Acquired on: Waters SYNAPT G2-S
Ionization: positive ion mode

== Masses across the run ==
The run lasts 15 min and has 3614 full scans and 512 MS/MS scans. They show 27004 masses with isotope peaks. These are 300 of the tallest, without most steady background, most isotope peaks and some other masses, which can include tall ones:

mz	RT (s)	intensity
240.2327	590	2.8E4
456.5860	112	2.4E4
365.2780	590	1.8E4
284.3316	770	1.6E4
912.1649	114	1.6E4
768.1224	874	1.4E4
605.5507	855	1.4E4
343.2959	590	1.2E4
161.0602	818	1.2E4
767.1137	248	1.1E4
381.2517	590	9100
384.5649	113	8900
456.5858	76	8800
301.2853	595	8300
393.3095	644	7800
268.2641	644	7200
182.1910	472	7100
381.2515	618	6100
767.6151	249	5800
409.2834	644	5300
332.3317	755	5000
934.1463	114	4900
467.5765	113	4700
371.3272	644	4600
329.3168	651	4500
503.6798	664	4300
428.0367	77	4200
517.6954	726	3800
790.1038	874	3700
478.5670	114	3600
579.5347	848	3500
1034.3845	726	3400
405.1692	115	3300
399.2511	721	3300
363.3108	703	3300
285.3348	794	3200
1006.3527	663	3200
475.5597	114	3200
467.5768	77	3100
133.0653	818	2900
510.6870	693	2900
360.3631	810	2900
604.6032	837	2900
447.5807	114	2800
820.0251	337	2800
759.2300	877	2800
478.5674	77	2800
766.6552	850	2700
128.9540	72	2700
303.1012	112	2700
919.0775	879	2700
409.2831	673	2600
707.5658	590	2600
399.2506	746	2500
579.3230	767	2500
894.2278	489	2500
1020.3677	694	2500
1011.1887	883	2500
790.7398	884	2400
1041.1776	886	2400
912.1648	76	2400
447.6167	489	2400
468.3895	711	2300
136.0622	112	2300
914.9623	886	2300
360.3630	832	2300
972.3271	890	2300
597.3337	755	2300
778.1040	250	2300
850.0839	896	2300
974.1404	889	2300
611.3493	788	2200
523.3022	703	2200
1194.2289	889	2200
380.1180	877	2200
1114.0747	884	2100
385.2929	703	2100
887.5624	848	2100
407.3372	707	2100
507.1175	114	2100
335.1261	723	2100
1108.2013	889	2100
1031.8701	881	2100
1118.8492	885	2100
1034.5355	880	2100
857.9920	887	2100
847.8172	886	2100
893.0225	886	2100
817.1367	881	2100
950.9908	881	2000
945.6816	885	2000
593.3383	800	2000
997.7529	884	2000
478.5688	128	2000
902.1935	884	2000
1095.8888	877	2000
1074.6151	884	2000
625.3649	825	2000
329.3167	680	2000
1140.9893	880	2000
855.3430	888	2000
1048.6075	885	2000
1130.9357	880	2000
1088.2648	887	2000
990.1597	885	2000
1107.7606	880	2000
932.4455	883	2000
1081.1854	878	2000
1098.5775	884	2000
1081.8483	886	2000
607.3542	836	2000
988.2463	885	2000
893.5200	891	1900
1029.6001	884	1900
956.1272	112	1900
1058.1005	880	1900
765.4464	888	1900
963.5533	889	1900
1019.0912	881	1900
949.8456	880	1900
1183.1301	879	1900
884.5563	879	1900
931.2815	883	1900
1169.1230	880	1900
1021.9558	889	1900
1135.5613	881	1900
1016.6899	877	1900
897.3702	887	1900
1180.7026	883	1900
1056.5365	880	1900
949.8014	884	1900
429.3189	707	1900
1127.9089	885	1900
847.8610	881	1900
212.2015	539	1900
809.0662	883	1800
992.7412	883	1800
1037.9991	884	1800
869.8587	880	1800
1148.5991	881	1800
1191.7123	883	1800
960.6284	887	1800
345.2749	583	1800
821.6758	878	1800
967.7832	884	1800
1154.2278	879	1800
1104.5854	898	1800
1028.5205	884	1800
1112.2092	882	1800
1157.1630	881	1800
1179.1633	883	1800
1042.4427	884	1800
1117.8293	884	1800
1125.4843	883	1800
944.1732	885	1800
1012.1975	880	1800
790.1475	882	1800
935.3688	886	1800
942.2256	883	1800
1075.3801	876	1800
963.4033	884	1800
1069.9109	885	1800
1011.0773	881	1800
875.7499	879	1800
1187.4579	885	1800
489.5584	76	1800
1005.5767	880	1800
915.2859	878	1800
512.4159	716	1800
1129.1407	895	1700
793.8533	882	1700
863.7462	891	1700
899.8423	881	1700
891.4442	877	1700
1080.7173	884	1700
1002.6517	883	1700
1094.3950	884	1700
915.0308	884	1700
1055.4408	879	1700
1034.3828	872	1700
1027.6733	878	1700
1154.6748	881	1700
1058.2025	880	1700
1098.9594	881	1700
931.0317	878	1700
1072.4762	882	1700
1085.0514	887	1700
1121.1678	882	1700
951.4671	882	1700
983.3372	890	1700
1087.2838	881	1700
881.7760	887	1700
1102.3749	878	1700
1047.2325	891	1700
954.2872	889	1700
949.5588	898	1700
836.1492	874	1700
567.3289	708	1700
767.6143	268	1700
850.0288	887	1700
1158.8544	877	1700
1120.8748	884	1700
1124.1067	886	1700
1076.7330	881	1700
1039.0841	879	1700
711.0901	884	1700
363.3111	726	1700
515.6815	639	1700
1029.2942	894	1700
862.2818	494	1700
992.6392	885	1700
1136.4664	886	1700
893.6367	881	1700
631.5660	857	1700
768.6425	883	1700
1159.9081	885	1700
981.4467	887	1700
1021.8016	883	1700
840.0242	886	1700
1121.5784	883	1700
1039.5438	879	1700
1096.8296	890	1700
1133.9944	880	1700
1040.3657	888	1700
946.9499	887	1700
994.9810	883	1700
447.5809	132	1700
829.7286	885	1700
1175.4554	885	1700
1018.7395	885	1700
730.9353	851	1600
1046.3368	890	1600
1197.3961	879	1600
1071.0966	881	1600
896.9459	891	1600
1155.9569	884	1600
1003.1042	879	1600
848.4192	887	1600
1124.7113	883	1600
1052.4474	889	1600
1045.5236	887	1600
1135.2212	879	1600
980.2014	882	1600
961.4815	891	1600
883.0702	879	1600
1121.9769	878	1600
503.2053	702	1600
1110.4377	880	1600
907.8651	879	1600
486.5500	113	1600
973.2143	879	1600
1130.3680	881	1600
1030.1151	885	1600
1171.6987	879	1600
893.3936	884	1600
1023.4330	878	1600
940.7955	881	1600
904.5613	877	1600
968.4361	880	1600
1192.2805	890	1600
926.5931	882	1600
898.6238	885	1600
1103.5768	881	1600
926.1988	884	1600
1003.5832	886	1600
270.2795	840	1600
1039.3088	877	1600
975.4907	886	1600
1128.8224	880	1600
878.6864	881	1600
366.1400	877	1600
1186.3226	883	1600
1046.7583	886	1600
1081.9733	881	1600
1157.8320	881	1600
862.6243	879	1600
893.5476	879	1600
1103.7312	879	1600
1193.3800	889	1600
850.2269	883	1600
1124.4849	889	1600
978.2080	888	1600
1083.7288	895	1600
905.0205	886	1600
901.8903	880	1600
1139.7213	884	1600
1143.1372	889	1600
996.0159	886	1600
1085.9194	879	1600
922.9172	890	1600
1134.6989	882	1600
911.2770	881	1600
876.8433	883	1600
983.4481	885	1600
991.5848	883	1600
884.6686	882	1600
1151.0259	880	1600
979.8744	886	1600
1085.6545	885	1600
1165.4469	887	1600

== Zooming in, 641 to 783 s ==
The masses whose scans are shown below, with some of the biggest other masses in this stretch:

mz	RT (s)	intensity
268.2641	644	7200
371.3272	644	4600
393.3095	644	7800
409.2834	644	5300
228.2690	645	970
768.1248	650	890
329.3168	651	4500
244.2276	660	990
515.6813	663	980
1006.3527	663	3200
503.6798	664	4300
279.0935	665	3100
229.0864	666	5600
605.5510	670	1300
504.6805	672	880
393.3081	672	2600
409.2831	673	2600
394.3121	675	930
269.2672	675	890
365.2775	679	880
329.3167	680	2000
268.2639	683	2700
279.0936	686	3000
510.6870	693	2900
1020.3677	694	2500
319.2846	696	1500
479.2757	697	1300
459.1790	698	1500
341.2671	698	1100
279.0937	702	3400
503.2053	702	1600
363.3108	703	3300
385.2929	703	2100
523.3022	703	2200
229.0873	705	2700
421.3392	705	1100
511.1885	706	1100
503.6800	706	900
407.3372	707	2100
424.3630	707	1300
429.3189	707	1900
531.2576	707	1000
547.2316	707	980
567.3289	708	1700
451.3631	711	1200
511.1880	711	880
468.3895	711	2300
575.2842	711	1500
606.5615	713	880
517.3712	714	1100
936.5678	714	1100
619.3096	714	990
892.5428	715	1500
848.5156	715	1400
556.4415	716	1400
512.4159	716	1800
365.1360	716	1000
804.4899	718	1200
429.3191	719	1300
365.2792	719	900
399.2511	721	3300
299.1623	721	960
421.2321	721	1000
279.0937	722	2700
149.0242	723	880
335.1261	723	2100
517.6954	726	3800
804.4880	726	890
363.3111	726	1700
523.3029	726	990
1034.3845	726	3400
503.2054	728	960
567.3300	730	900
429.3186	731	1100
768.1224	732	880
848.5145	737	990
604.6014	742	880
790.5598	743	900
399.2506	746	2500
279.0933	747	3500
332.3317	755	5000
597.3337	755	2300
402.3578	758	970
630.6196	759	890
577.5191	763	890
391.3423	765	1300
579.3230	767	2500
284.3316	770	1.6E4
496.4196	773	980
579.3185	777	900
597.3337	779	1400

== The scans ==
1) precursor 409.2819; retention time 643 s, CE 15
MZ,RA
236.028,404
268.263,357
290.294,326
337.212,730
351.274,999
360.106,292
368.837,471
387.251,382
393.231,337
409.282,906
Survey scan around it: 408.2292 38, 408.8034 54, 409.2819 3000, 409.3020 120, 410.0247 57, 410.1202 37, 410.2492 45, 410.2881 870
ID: Ion formula probably C21H42KN2O3+. Another ion of the same compound would help confirm this.

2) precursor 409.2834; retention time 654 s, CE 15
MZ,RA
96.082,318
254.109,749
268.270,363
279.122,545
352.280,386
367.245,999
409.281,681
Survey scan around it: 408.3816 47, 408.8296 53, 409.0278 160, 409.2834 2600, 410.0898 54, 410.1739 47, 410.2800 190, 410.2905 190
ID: [M+K]+ of C21H42N2O3; a weak lead is Myristamidopropyl betaine, CCCCCCCCCCCCCC(=O)NCCC[N+](C)(C)CC(=O)[O-] or something close to it. Another ion of the same compound would help confirm this.
Peaks:
409.281 C21H42KN2O3+ (precursor)
352.280 C21H38NO3+
96.082 C6H10N+

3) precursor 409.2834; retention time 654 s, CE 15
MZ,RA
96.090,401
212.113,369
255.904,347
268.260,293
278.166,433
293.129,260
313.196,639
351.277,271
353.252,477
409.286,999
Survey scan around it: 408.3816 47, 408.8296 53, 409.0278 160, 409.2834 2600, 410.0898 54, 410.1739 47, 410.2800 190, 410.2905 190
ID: Ion formula probably C21H42KN2O3+. Another ion of the same compound would help confirm this.

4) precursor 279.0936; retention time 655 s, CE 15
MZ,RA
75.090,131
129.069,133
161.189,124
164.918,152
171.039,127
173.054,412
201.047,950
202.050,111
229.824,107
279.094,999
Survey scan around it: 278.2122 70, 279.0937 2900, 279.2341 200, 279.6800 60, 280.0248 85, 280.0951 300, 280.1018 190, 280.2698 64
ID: [M+H]+ of C18H15OP; best candidate, uncertain: Triphenylphosphine oxide, O=P(c1ccccc1)(c1ccccc1)c1ccccc1.

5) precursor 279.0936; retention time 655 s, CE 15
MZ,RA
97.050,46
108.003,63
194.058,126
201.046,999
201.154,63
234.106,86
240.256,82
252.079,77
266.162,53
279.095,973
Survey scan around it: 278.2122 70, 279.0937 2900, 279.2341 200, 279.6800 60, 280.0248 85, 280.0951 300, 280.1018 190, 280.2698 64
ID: [M+H]+ of C18H15OP, probably Triphenylphosphine oxide, O=P(c1ccccc1)(c1ccccc1)c1ccccc1.
Possible structures for C18H15OP [M+H]+ (probability):
Triphenylphosphine oxide, O=P(c1ccccc1)(c1ccccc1)c1ccccc1, p=0.87
something else, p=0.13
Peaks:
279.095 C18H16OP+ (precursor)
201.046 C12H10OP+ loss of C6H6

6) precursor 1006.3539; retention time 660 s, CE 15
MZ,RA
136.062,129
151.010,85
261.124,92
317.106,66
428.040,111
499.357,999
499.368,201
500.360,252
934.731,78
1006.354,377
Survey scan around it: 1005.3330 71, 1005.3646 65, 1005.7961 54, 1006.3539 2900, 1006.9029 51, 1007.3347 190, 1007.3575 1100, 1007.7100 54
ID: Palmityl-CoA, CCCCCCCCCCCCCCCC(=O)SCCNC(=O)CCNC(=O)C(O)C(C)(C)COP(=O)(O)OP(=O)(O)OCC1OC(n2cnc3c(N)ncnc32)C(O)C1OP(=O)(O)O or a close isomer (C37H66N7O17P3S, [M+H]+).
Possible structures for C37H66N7O17P3S [M+H]+ (probability):
Palmityl-CoA, CCCCCCCCCCCCCCCC(=O)SCCNC(=O)CCNC(=O)C(O)C(C)(C)COP(=O)(O)OP(=O)(O)OCC1OC(n2cnc3c(N)ncnc32)C(O)C1OP(=O)(O)O, p=0.16
isopalmitoyl-CoA, CC(C)CCCCCCCCCCCCC(=O)SCCNC(=O)CCNC(=O)C(O)C(C)(C)COP(=O)(O)OP(=O)(O)OCC1OC(n2cnc3c(N)ncnc32)C(O)C1OP(=O)(O)O, p=0.06
CCCCCCCCCCCCC(C)CC(=O)SCCNC(=O)CCNC(=O)C(O)C(C)(C)COP(=O)(O)OP(=O)(O)OCC1OC(n2cnc3c(N)ncnc32)C(O)C1OP(=O)(O)O, p=0.05
methylpentadecanoyl-CoA, CCCCCCCCCCCCCC(C)C(=O)SCCNC(=O)CCNC(=O)C(O)C(C)(C)COP(=O)(O)OP(=O)(O)OCC1OC(n2cnc3c(N)ncnc32)C(O)C1OP(=O)(O)O, p=0.04
CCCCCCCCCC(C)CCCCC(=O)SCCNC(=O)CCNC(=O)C(O)C(C)(C)COP(=O)(O)OP(=O)(O)OCC1OC(n2cnc3c(N)ncnc32)C(O)C1OP(=O)(O)O, p=0.03
something else, p=0.66

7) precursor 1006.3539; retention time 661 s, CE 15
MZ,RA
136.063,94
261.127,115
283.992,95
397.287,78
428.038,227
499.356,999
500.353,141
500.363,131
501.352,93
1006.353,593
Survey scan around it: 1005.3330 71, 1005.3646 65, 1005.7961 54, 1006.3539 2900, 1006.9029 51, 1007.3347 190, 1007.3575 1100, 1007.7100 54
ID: Palmityl-CoA, CCCCCCCCCCCCCCCC(=O)SCCNC(=O)CCNC(=O)C(O)C(C)(C)COP(=O)(O)OP(=O)(O)OCC1OC(n2cnc3c(N)ncnc32)C(O)C1OP(=O)(O)O or a close isomer (C37H66N7O17P3S, [M+H]+).
Possible structures for C37H66N7O17P3S [M+H]+ (probability):
Palmityl-CoA, CCCCCCCCCCCCCCCC(=O)SCCNC(=O)CCNC(=O)C(O)C(C)(C)COP(=O)(O)OP(=O)(O)OCC1OC(n2cnc3c(N)ncnc32)C(O)C1OP(=O)(O)O, p=0.22
methylpentadecanoyl-CoA, CCCCCCCCCCCCCC(C)C(=O)SCCNC(=O)CCNC(=O)C(O)C(C)(C)COP(=O)(O)OP(=O)(O)OCC1OC(n2cnc3c(N)ncnc32)C(O)C1OP(=O)(O)O, p=0.07
CCCCCCCCCC(C)CCCCC(=O)SCCNC(=O)CCNC(=O)C(O)C(C)(C)COP(=O)(O)OP(=O)(O)OCC1OC(n2cnc3c(N)ncnc32)C(O)C1OP(=O)(O)O, p=0.04
CCCC(C)CCCCCCCCCCC(=O)SCCNC(=O)CCNC(=O)C(O)C(C)(C)COP(=O)(O)OP(=O)(O)OCC1OC(n2cnc3c(N)ncnc32)C(O)C1OP(=O)(O)O, p=0.03
something else, p=0.64

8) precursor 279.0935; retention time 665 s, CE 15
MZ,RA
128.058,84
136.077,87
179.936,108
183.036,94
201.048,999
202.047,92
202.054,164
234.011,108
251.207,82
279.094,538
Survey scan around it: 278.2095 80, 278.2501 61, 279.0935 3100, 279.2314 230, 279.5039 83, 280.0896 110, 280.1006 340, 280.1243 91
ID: Triphenylphosphine oxide, O=P(c1ccccc1)(c1ccccc1)c1ccccc1; C18H15OP, [M+H]+. No standard was run.
Possible structures for C18H15OP [M+H]+ (probability):
Triphenylphosphine oxide, O=P(c1ccccc1)(c1ccccc1)c1ccccc1, p=1.00
something else, p=0.00
Peaks:
279.094 C18H16OP+ (precursor)
201.048 C12H10OP+ loss of C6H6

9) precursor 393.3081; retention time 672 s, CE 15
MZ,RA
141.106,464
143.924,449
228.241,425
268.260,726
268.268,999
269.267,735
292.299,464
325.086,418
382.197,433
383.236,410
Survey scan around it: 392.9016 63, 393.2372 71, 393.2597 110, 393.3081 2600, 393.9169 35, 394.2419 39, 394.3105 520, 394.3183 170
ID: Ion formula probably C21H42N2NaO3+. Another ion of the same compound would help confirm this. Some main peaks are unassigned, so the spectrum may be mixed.

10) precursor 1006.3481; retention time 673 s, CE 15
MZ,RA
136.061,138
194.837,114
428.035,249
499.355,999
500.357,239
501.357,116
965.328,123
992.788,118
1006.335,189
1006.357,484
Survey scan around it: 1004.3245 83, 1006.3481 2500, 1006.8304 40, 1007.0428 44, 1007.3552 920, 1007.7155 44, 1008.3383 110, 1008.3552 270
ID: Palmityl-CoA, CCCCCCCCCCCCCCCC(=O)SCCNC(=O)CCNC(=O)C(O)C(C)(C)COP(=O)(O)OP(=O)(O)OCC1OC(n2cnc3c(N)ncnc32)C(O)C1OP(=O)(O)O or a close isomer (C37H66N7O17P3S, [M+H]+). Class: Fatty Acyls.
Possible structures for C37H66N7O17P3S [M+H]+ (probability):
Palmityl-CoA, CCCCCCCCCCCCCCCC(=O)SCCNC(=O)CCNC(=O)C(O)C(C)(C)COP(=O)(O)OP(=O)(O)OCC1OC(n2cnc3c(N)ncnc32)C(O)C1OP(=O)(O)O, p=0.32
methylpentadecanoyl-CoA, CCCCCCCCCCCCCC(C)C(=O)SCCNC(=O)CCNC(=O)C(O)C(C)(C)COP(=O)(O)OP(=O)(O)OCC1OC(n2cnc3c(N)ncnc32)C(O)C1OP(=O)(O)O, p=0.18
isopalmitoyl-CoA, CC(C)CCCCCCCCCCCCC(=O)SCCNC(=O)CCNC(=O)C(O)C(C)(C)COP(=O)(O)OP(=O)(O)OCC1OC(n2cnc3c(N)ncnc32)C(O)C1OP(=O)(O)O, p=0.13
CCCCCCCCCCCCCCC(=O)CSCCNC(=O)CCNC(=O)C(O)C(C)(C)COP(=O)(O)OP(=O)(O)OCC1OC(n2cnc3c(N)ncnc32)C(O)C1OP(=O)(O)O, p=0.04
something else, p=0.33
Peaks:
1006.357 C37H67N7O17P3S+ (precursor)
965.328 C35H64N6O17P3S+ loss of C2H3N

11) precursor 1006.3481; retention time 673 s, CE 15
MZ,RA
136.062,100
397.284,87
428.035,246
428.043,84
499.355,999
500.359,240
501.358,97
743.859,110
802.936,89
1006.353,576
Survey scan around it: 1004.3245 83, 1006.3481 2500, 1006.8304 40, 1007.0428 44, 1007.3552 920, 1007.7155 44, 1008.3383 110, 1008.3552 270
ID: Palmityl-CoA, CCCCCCCCCCCCCCCC(=O)SCCNC(=O)CCNC(=O)C(O)C(C)(C)COP(=O)(O)OP(=O)(O)OCC1OC(n2cnc3c(N)ncnc32)C(O)C1OP(=O)(O)O or a close isomer (C37H66N7O17P3S, [M+H]+). Class: Fatty Acyls.
Possible structures for C37H66N7O17P3S [M+H]+ (probability):
Palmityl-CoA, CCCCCCCCCCCCCCCC(=O)SCCNC(=O)CCNC(=O)C(O)C(C)(C)COP(=O)(O)OP(=O)(O)OCC1OC(n2cnc3c(N)ncnc32)C(O)C1OP(=O)(O)O, p=0.45
methylpentadecanoyl-CoA, CCCCCCCCCCCCCC(C)C(=O)SCCNC(=O)CCNC(=O)C(O)C(C)(C)COP(=O)(O)OP(=O)(O)OCC1OC(n2cnc3c(N)ncnc32)C(O)C1OP(=O)(O)O, p=0.08
CCCCCCC(C)CCCCCCCC(=O)SCCNC(=O)CCNC(=O)C(O)C(C)(C)COP(=O)(O)OP(=O)(O)OCC1OC(n2cnc3c(N)ncnc32)C(O)C1OP(=O)(O)O, p=0.06
isopalmitoyl-CoA, CC(C)CCCCCCCCCCCCC(=O)SCCNC(=O)CCNC(=O)C(O)C(C)(C)COP(=O)(O)OP(=O)(O)OCC1OC(n2cnc3c(N)ncnc32)C(O)C1OP(=O)(O)O, p=0.06
CCCCCCCCCCCCC(C)CC(=O)SCCNC(=O)CCNC(=O)C(O)C(C)(C)COP(=O)(O)OP(=O)(O)OCC1OC(n2cnc3c(N)ncnc32)C(O)C1OP(=O)(O)O, p=0.05
something else, p=0.30

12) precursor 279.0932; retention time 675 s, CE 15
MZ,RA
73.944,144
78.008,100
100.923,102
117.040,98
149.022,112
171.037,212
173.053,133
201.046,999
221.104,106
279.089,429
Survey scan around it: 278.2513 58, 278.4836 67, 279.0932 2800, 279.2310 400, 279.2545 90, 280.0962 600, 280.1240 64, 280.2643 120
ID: [M+H]+ of C18H15OP; best candidate, uncertain: Triphenylphosphine oxide, O=P(c1ccccc1)(c1ccccc1)c1ccccc1. Class: Benzene and substituted derivatives.
Possible structures for C18H15OP [M+H]+ (probability):
Triphenylphosphine oxide, O=P(c1ccccc1)(c1ccccc1)c1ccccc1, p=0.62
something else, p=0.38
Peaks:
279.089 C18H16OP+ (precursor)
201.046 C12H10OP+ loss of C6H6

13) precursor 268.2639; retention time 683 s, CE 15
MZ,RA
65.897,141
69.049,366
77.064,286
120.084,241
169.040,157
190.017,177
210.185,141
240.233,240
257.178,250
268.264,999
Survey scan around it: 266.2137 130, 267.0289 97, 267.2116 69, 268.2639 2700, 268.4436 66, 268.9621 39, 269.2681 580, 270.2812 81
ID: Mass differences fit C2H4 to 240.233.

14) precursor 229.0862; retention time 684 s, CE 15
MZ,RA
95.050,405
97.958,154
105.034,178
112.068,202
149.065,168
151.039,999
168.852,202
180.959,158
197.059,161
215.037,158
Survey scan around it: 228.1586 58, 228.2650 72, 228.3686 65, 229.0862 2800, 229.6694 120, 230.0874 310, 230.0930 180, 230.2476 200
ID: Ion formula probably C14H13O3+. Some main peaks are unassigned, so the spectrum may be mixed.

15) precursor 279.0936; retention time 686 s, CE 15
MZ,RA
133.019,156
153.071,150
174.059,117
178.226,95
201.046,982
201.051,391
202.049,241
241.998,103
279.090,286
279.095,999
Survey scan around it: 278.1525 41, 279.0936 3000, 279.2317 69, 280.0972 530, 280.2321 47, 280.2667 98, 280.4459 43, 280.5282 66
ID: [M+H]+ of C18H15OP, probably Triphenylphosphine oxide, O=P(c1ccccc1)(c1ccccc1)c1ccccc1.
Possible structures for C18H15OP [M+H]+ (probability):
Triphenylphosphine oxide, O=P(c1ccccc1)(c1ccccc1)c1ccccc1, p=0.87
something else, p=0.13
Peaks:
279.095 C18H16OP+ (precursor)
279.090 C18H16OP+ (precursor)
201.046 C12H10OP+ loss of C6H6

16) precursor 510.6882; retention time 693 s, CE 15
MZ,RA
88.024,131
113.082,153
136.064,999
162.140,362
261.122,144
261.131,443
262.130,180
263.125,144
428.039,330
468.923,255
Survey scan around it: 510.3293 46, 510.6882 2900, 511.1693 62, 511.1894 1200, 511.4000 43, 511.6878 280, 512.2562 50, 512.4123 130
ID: Reads as multiply charged ion. Another ion of the same compound would help confirm this.

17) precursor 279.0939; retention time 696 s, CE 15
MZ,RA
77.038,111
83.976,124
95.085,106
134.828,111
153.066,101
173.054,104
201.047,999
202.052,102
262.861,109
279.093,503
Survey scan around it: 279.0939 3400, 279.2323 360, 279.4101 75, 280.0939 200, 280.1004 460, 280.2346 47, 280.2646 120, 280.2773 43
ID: [M+H]+ of C18H15OP; best candidate, uncertain: Triphenylphosphine oxide, O=P(c1ccccc1)(c1ccccc1)c1ccccc1. Class: Benzene and substituted derivatives.
Possible structures for C18H15OP [M+H]+ (probability):
Triphenylphosphine oxide, O=P(c1ccccc1)(c1ccccc1)c1ccccc1, p=0.62
something else, p=0.38
Peaks:
279.093 C18H16OP+ (precursor)
201.047 C12H10OP+ loss of C6H6

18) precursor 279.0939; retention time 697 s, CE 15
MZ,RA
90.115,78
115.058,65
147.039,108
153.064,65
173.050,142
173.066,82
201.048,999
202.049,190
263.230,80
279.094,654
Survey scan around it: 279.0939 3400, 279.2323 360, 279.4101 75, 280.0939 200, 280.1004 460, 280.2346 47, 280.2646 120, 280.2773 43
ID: [M+H]+ of C18H15OP; best candidate, uncertain: Triphenylphosphine oxide, O=P(c1ccccc1)(c1ccccc1)c1ccccc1. This scan alone may not settle the call.
Possible structures for C18H15OP [M+H]+ (probability):
Triphenylphosphine oxide, O=P(c1ccccc1)(c1ccccc1)c1ccccc1, p=0.58
something else, p=0.42
Peaks:
279.094 C18H16OP+ (precursor)
201.048 C12H10OP+ loss of C6H6

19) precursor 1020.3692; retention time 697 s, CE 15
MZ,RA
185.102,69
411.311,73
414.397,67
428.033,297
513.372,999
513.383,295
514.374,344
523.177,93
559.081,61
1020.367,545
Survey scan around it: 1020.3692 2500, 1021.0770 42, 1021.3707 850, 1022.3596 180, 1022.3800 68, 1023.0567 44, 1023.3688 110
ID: Ion C38H69N7O17P3S+, likely [M+H]+ of C38H68N7O17P3S; structure open.
Possible structures for C38H68N7O17P3S [M+H]+ (probability):
2-methylhexadecanoyl-CoA, CCCCCCCCCCCCCCC(C)C(=O)SCCNC(=O)CCNC(=O)C(O)C(C)(C)COP(=O)(O)OP(=O)(O)OCC1OC(n2cnc3c(N)ncnc32)C(O)C1OP(=O)(O)O, p=0.18
CCCCCCCCCCCCCCCC(=O)CSCCNC(=O)CCNC(=O)C(O)C(C)(C)COP(=O)(O)OP(=O)(O)OCC1OC(n2cnc3c(N)ncnc32)C(O)C1OP(=O)(O)O, p=0.12
isoheptadecanoyl-coA, CC(C)CCCCCCCCCCCCCC(=O)SCCNC(=O)CCNC(=O)C(O)C(C)(C)COP(=O)(O)OP(=O)(O)OCC1OC(n2cnc3c(N)ncnc32)C(O)C1OP(=O)(O)O, p=0.11
heptadecanoyl-CoA, CCCCCCCCCCCCCCCCC(=O)SCCNC(=O)CCNC(=O)C(O)C(C)(C)COP(=O)(O)OP(=O)(O)OCC1OC(n2cnc3c(N)ncnc32)C(O)C1OP(=O)(O)O, p=0.09
3-methylpalmitoyl-CoA, CCCCCCCCCCCCCC(C)CC(=O)SCCNC(=O)CCNC(=O)C(O)C(C)(C)COP(=O)(O)OP(=O)(O)OCC1OC(n2cnc3c(N)ncnc32)C(O)C1OP(=O)(O)O, p=0.09
something else, p=0.41

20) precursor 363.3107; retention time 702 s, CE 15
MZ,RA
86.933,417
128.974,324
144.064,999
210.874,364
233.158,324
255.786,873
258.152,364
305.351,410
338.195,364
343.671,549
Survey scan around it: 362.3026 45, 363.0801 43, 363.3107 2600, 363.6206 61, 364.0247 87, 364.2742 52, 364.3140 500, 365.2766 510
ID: Not annotated.

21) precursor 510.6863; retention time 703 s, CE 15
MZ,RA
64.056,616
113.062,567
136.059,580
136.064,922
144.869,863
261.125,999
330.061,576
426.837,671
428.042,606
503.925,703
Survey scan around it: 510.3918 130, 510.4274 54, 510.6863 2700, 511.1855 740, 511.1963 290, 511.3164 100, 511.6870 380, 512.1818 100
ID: Reads as multiply charged ion. Another ion of the same compound would help confirm this.

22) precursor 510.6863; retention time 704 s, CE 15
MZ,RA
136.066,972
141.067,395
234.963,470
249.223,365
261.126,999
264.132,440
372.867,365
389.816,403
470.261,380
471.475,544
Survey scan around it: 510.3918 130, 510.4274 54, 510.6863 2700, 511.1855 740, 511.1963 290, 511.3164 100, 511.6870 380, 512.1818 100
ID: Reads as multiply charged ion. Another ion of the same compound would help confirm this.

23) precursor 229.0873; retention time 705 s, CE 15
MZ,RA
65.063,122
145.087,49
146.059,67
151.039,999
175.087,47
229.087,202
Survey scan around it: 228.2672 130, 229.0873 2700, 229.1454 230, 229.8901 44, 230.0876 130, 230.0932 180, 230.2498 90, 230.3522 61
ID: Ion C14H13O3+, likely [M+H]+ of C14H12O3; structure open. This scan alone may not settle the call.
Peaks:
229.087 C14H13O3+ (precursor)
151.039 C8H7O3+ loss of C6H6

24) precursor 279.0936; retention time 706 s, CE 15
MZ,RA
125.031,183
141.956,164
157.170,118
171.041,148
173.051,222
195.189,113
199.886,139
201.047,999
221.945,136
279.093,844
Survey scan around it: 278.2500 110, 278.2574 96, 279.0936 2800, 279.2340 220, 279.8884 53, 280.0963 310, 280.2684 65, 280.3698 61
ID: [M+H]+ of C18H15OP; best candidate, uncertain: Triphenylphosphine oxide, O=P(c1ccccc1)(c1ccccc1)c1ccccc1.

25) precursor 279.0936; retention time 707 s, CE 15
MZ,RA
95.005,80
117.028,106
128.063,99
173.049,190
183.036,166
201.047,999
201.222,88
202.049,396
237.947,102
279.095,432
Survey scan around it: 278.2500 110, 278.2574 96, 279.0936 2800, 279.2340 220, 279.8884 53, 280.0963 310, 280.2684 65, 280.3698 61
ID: [M+H]+ of C18H15OP; best candidate, uncertain: Triphenylphosphine oxide, O=P(c1ccccc1)(c1ccccc1)c1ccccc1. This scan alone may not settle the call.
Possible structures for C18H15OP [M+H]+ (probability):
Triphenylphosphine oxide, O=P(c1ccccc1)(c1ccccc1)c1ccccc1, p=0.57
something else, p=0.43
Peaks:
279.095 C18H16OP+ (precursor)
201.047 C12H10OP+ loss of C6H6

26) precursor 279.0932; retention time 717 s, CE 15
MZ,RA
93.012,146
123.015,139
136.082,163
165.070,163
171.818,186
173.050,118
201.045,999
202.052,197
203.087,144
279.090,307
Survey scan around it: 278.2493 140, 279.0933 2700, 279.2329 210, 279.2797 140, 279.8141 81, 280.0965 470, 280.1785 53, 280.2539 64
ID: [M+H]+ of C18H15OP; best candidate, uncertain: Triphenylphosphine oxide, O=P(c1ccccc1)(c1ccccc1)c1ccccc1. Class: Benzene and substituted derivatives.
Possible structures for C18H15OP [M+H]+ (probability):
Triphenylphosphine oxide, O=P(c1ccccc1)(c1ccccc1)c1ccccc1, p=0.62
2-diphenylphosphanylphenol, Oc1ccccc1P(c1ccccc1)c1ccccc1, p=0.05
4-diphenylphosphanylphenol, Oc1ccc(P(c2ccccc2)c2ccccc2)cc1, p=0.04
something else, p=0.29
Peaks:
279.090 C18H16OP+ (precursor)
201.045 C12H10OP+ loss of C6H6

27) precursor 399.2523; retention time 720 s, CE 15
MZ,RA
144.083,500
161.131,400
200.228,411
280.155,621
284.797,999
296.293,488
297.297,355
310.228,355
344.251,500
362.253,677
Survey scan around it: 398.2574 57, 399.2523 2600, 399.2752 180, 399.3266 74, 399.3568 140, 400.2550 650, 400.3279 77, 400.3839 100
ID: Ion formula probably C18H40O7P+. This scan alone may not settle the call. Some main peaks are unassigned, so the spectrum may be mixed.

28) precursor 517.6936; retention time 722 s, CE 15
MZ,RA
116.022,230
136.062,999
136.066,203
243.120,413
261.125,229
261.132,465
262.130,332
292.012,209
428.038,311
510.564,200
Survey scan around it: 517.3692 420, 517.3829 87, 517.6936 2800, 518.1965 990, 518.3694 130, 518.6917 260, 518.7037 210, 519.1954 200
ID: Unassigned.

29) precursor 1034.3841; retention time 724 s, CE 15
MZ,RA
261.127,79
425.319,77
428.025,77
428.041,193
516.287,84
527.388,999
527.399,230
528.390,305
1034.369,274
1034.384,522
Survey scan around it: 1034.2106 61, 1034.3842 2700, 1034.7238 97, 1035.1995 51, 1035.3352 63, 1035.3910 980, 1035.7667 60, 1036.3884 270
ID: Composition C39H71N7O17P3S+; not identified further. Some main peaks are unassigned, so the spectrum may be mixed.

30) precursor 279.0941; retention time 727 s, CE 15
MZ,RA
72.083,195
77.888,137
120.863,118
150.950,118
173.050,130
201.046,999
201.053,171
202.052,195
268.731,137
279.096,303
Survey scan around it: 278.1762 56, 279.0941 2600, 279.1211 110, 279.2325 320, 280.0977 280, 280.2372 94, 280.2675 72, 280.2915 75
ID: [M+H]+ of C18H15OP; best candidate, uncertain: Triphenylphosphine oxide, O=P(c1ccccc1)(c1ccccc1)c1ccccc1.

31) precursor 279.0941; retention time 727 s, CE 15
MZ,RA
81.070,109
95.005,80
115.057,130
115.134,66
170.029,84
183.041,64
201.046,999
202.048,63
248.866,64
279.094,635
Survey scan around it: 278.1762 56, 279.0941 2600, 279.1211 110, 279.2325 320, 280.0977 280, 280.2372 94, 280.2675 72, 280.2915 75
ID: [M+H]+ of C18H15OP; best candidate, uncertain: Triphenylphosphine oxide, O=P(c1ccccc1)(c1ccccc1)c1ccccc1.
Possible structures for C18H15OP [M+H]+ (probability):
Triphenylphosphine oxide, O=P(c1ccccc1)(c1ccccc1)c1ccccc1, p=0.62
something else, p=0.38
Peaks:
279.094 C18H16OP+ (precursor)
201.046 C12H10OP+ loss of C6H6

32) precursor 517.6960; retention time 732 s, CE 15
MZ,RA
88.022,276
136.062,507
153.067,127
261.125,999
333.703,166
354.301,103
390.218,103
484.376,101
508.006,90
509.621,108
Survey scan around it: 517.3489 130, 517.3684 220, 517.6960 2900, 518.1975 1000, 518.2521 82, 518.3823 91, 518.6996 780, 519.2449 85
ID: No annotation.

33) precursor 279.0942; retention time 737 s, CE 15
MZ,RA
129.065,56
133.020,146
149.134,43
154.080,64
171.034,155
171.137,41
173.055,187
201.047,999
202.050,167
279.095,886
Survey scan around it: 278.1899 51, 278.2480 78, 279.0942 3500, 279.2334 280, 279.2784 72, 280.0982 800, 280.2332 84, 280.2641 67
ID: [M+H]+ of C18H15OP; best candidate, uncertain: Triphenylphosphine oxide, O=P(c1ccccc1)(c1ccccc1)c1ccccc1. Class: Benzene and substituted derivatives. This scan alone may not settle the call.
Possible structures for C18H15OP [M+H]+ (probability):
Triphenylphosphine oxide, O=P(c1ccccc1)(c1ccccc1)c1ccccc1, p=0.58
something else, p=0.42
Peaks:
279.095 C18H16OP+ (precursor)
201.047 C12H10OP+ loss of C6H6

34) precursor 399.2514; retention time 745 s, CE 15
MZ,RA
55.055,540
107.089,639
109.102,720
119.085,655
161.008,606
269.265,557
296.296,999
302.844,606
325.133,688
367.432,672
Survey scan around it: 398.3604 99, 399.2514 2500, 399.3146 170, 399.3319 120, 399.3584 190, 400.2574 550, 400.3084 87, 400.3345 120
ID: Ion formula probably C18H40O7P+. This scan alone may not settle the call. Some main peaks are unassigned, so the spectrum may be mixed.

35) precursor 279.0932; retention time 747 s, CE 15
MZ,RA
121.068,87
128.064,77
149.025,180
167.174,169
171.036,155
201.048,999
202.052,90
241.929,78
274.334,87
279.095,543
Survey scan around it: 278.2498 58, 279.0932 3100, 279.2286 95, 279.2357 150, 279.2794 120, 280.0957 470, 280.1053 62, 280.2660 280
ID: [M+H]+ of C18H15OP; best candidate, uncertain: Triphenylphosphine oxide, O=P(c1ccccc1)(c1ccccc1)c1ccccc1.
Possible structures for C18H15OP [M+H]+ (probability):
Triphenylphosphine oxide, O=P(c1ccccc1)(c1ccccc1)c1ccccc1, p=0.62
something else, p=0.38
Peaks:
279.095 C18H16OP+ (precursor)
201.048 C12H10OP+ loss of C6H6

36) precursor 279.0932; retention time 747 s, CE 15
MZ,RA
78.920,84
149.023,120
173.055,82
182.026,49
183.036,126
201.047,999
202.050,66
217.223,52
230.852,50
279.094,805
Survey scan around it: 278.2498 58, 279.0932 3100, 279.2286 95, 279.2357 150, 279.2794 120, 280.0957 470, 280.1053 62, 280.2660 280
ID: [M+H]+ of C18H15OP; best candidate, uncertain: Triphenylphosphine oxide, O=P(c1ccccc1)(c1ccccc1)c1ccccc1.
Possible structures for C18H15OP [M+H]+ (probability):
Triphenylphosphine oxide, O=P(c1ccccc1)(c1ccccc1)c1ccccc1, p=0.62
something else, p=0.38
Peaks:
279.094 C18H16OP+ (precursor)
201.047 C12H10OP+ loss of C6H6

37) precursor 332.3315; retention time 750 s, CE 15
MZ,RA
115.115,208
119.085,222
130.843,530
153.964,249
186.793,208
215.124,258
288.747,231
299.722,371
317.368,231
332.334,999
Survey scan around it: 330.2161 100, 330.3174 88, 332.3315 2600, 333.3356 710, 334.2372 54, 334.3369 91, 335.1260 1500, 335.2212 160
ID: Composition C23H42N+; not identified further. This scan alone may not settle the call. Some main peaks are unassigned, so the spectrum may be mixed.

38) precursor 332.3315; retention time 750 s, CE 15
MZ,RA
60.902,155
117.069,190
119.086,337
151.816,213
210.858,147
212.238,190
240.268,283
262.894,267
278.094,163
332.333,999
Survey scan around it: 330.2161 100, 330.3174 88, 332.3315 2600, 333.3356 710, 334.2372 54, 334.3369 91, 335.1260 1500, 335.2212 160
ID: Composition C23H42N+; not identified further. This scan alone may not settle the call.

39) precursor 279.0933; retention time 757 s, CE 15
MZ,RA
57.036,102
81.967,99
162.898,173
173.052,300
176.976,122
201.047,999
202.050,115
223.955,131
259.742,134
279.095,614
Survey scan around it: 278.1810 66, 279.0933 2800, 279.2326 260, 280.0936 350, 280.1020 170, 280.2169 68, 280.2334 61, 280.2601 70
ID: Mass differences fit C6H6 to 201.047.

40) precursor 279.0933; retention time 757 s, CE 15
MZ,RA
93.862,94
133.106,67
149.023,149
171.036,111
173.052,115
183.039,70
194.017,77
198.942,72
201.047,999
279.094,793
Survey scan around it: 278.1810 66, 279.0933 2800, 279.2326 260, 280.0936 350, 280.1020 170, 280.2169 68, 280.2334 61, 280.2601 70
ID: Triphenylphosphine oxide, O=P(c1ccccc1)(c1ccccc1)c1ccccc1; C18H15OP, [M+H]+. No standard was run.
Possible structures for C18H15OP [M+H]+ (probability):
Triphenylphosphine oxide, O=P(c1ccccc1)(c1ccccc1)c1ccccc1, p=0.93
something else, p=0.07
Peaks:
279.094 C18H16OP+ (precursor)
201.047 C12H10OP+ loss of C6H6

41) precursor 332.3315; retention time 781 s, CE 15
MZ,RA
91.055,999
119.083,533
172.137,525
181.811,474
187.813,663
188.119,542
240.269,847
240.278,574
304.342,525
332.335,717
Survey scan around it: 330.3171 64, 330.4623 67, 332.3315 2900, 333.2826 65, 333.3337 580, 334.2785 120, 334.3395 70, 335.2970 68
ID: [M]+ of C23H42N; a weak lead is Benzyl-dimethyl-tetradecylammonium, CCCCCCCCCCCCCC[N+](C)(C)Cc1ccccc1 or something close to it. Some main peaks are unassigned, so the spectrum may be mixed.

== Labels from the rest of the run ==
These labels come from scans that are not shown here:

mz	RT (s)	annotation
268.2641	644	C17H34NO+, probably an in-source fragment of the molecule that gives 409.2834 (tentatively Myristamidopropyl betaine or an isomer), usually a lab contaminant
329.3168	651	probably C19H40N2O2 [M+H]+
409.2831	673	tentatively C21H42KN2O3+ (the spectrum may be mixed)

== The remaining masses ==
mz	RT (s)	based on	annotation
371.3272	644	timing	probably [M+H]+ of the molecule that gives 409.2834 (tentatively Myristamidopropyl betaine or an isomer), usually a lab contaminant
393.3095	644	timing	probably [M+Na]+ of the molecule that gives 409.2834 (tentatively Myristamidopropyl betaine or an isomer), usually a lab contaminant
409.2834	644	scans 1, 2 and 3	tentatively Myristamidopropyl betaine or an isomer, C21H42N2O3 [M+K]+, usually a lab contaminant
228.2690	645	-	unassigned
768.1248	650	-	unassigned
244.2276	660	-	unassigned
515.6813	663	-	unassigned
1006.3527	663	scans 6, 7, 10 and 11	Palmityl-CoA or an isomer, C37H66N7O17P3S [M+H]+
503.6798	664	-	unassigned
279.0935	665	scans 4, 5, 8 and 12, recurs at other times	likely Triphenylphosphine oxide, C18H15OP [M+H]+, usually a lab contaminant (perhaps background, or a peak's tail)
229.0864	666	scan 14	tentatively C14H13O3+ (the spectrum may be mixed)
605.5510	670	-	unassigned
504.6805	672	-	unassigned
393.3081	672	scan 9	tentatively C21H42N2NaO3+ (the spectrum may be mixed)
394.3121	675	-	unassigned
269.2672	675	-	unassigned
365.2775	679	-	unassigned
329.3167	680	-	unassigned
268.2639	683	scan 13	unassigned
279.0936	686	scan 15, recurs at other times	likely Triphenylphosphine oxide, C18H15OP [M+H]+, usually a lab contaminant (perhaps background, or a peak's tail)
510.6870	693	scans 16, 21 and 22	probably a multiply charged ion
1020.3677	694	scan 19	probably C38H68N7O17P3S [M+H]+
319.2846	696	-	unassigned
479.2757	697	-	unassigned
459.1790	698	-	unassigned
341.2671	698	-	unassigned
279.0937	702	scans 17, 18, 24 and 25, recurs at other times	tentatively Triphenylphosphine oxide, C18H15OP [M+H]+, usually a lab contaminant (perhaps background, or a peak's tail)
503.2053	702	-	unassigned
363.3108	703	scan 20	unassigned
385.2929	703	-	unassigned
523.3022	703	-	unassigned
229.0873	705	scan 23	probably C14H12O3 [M+H]+
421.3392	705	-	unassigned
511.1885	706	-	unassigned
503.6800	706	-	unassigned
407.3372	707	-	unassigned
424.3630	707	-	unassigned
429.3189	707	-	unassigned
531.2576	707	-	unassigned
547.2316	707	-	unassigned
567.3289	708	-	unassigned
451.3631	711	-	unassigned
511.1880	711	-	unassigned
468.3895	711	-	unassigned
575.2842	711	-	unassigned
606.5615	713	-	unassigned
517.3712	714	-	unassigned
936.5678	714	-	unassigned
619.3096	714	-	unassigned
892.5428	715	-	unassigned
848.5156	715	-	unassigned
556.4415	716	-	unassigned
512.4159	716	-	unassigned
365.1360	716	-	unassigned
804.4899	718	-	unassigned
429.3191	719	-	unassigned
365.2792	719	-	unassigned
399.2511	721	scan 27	tentatively C18H40O7P+ (the spectrum may be mixed)
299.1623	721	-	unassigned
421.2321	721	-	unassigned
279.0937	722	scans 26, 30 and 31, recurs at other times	tentatively Triphenylphosphine oxide, C18H15OP [M+H]+, usually a lab contaminant (perhaps background, or a peak's tail)
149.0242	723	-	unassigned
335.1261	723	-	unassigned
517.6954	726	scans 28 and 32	unassigned
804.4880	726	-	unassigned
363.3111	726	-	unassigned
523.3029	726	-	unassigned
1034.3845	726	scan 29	probably C39H71N7O17P3S+ (the spectrum may be mixed)
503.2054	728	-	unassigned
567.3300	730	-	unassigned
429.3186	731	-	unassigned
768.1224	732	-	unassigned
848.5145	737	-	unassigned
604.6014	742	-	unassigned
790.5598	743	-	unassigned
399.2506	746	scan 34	tentatively C18H40O7P+ (the spectrum may be mixed)
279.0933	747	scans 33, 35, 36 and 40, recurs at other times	Triphenylphosphine oxide, C18H15OP [M+H]+, usually a lab contaminant (perhaps background, or a peak's tail)
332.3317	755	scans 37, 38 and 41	tentatively Benzyl-dimethyl-tetradecylammonium or an isomer, C23H42N [M]+ (the spectrum may be mixed), usually a lab contaminant
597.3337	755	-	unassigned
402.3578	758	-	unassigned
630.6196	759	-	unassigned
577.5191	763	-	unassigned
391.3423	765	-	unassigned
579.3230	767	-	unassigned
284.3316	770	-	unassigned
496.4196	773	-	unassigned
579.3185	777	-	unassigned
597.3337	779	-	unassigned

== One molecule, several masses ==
- At 644 s, 4 masses probably come from one molecule, tentatively Myristamidopropyl betaine or an isomer (C21H42N2O3), usually a lab contaminant: 409.2834 [M+K]+, 371.3272 [M+H]+, 393.3095 [M+Na]+ and 268.2641 fragment.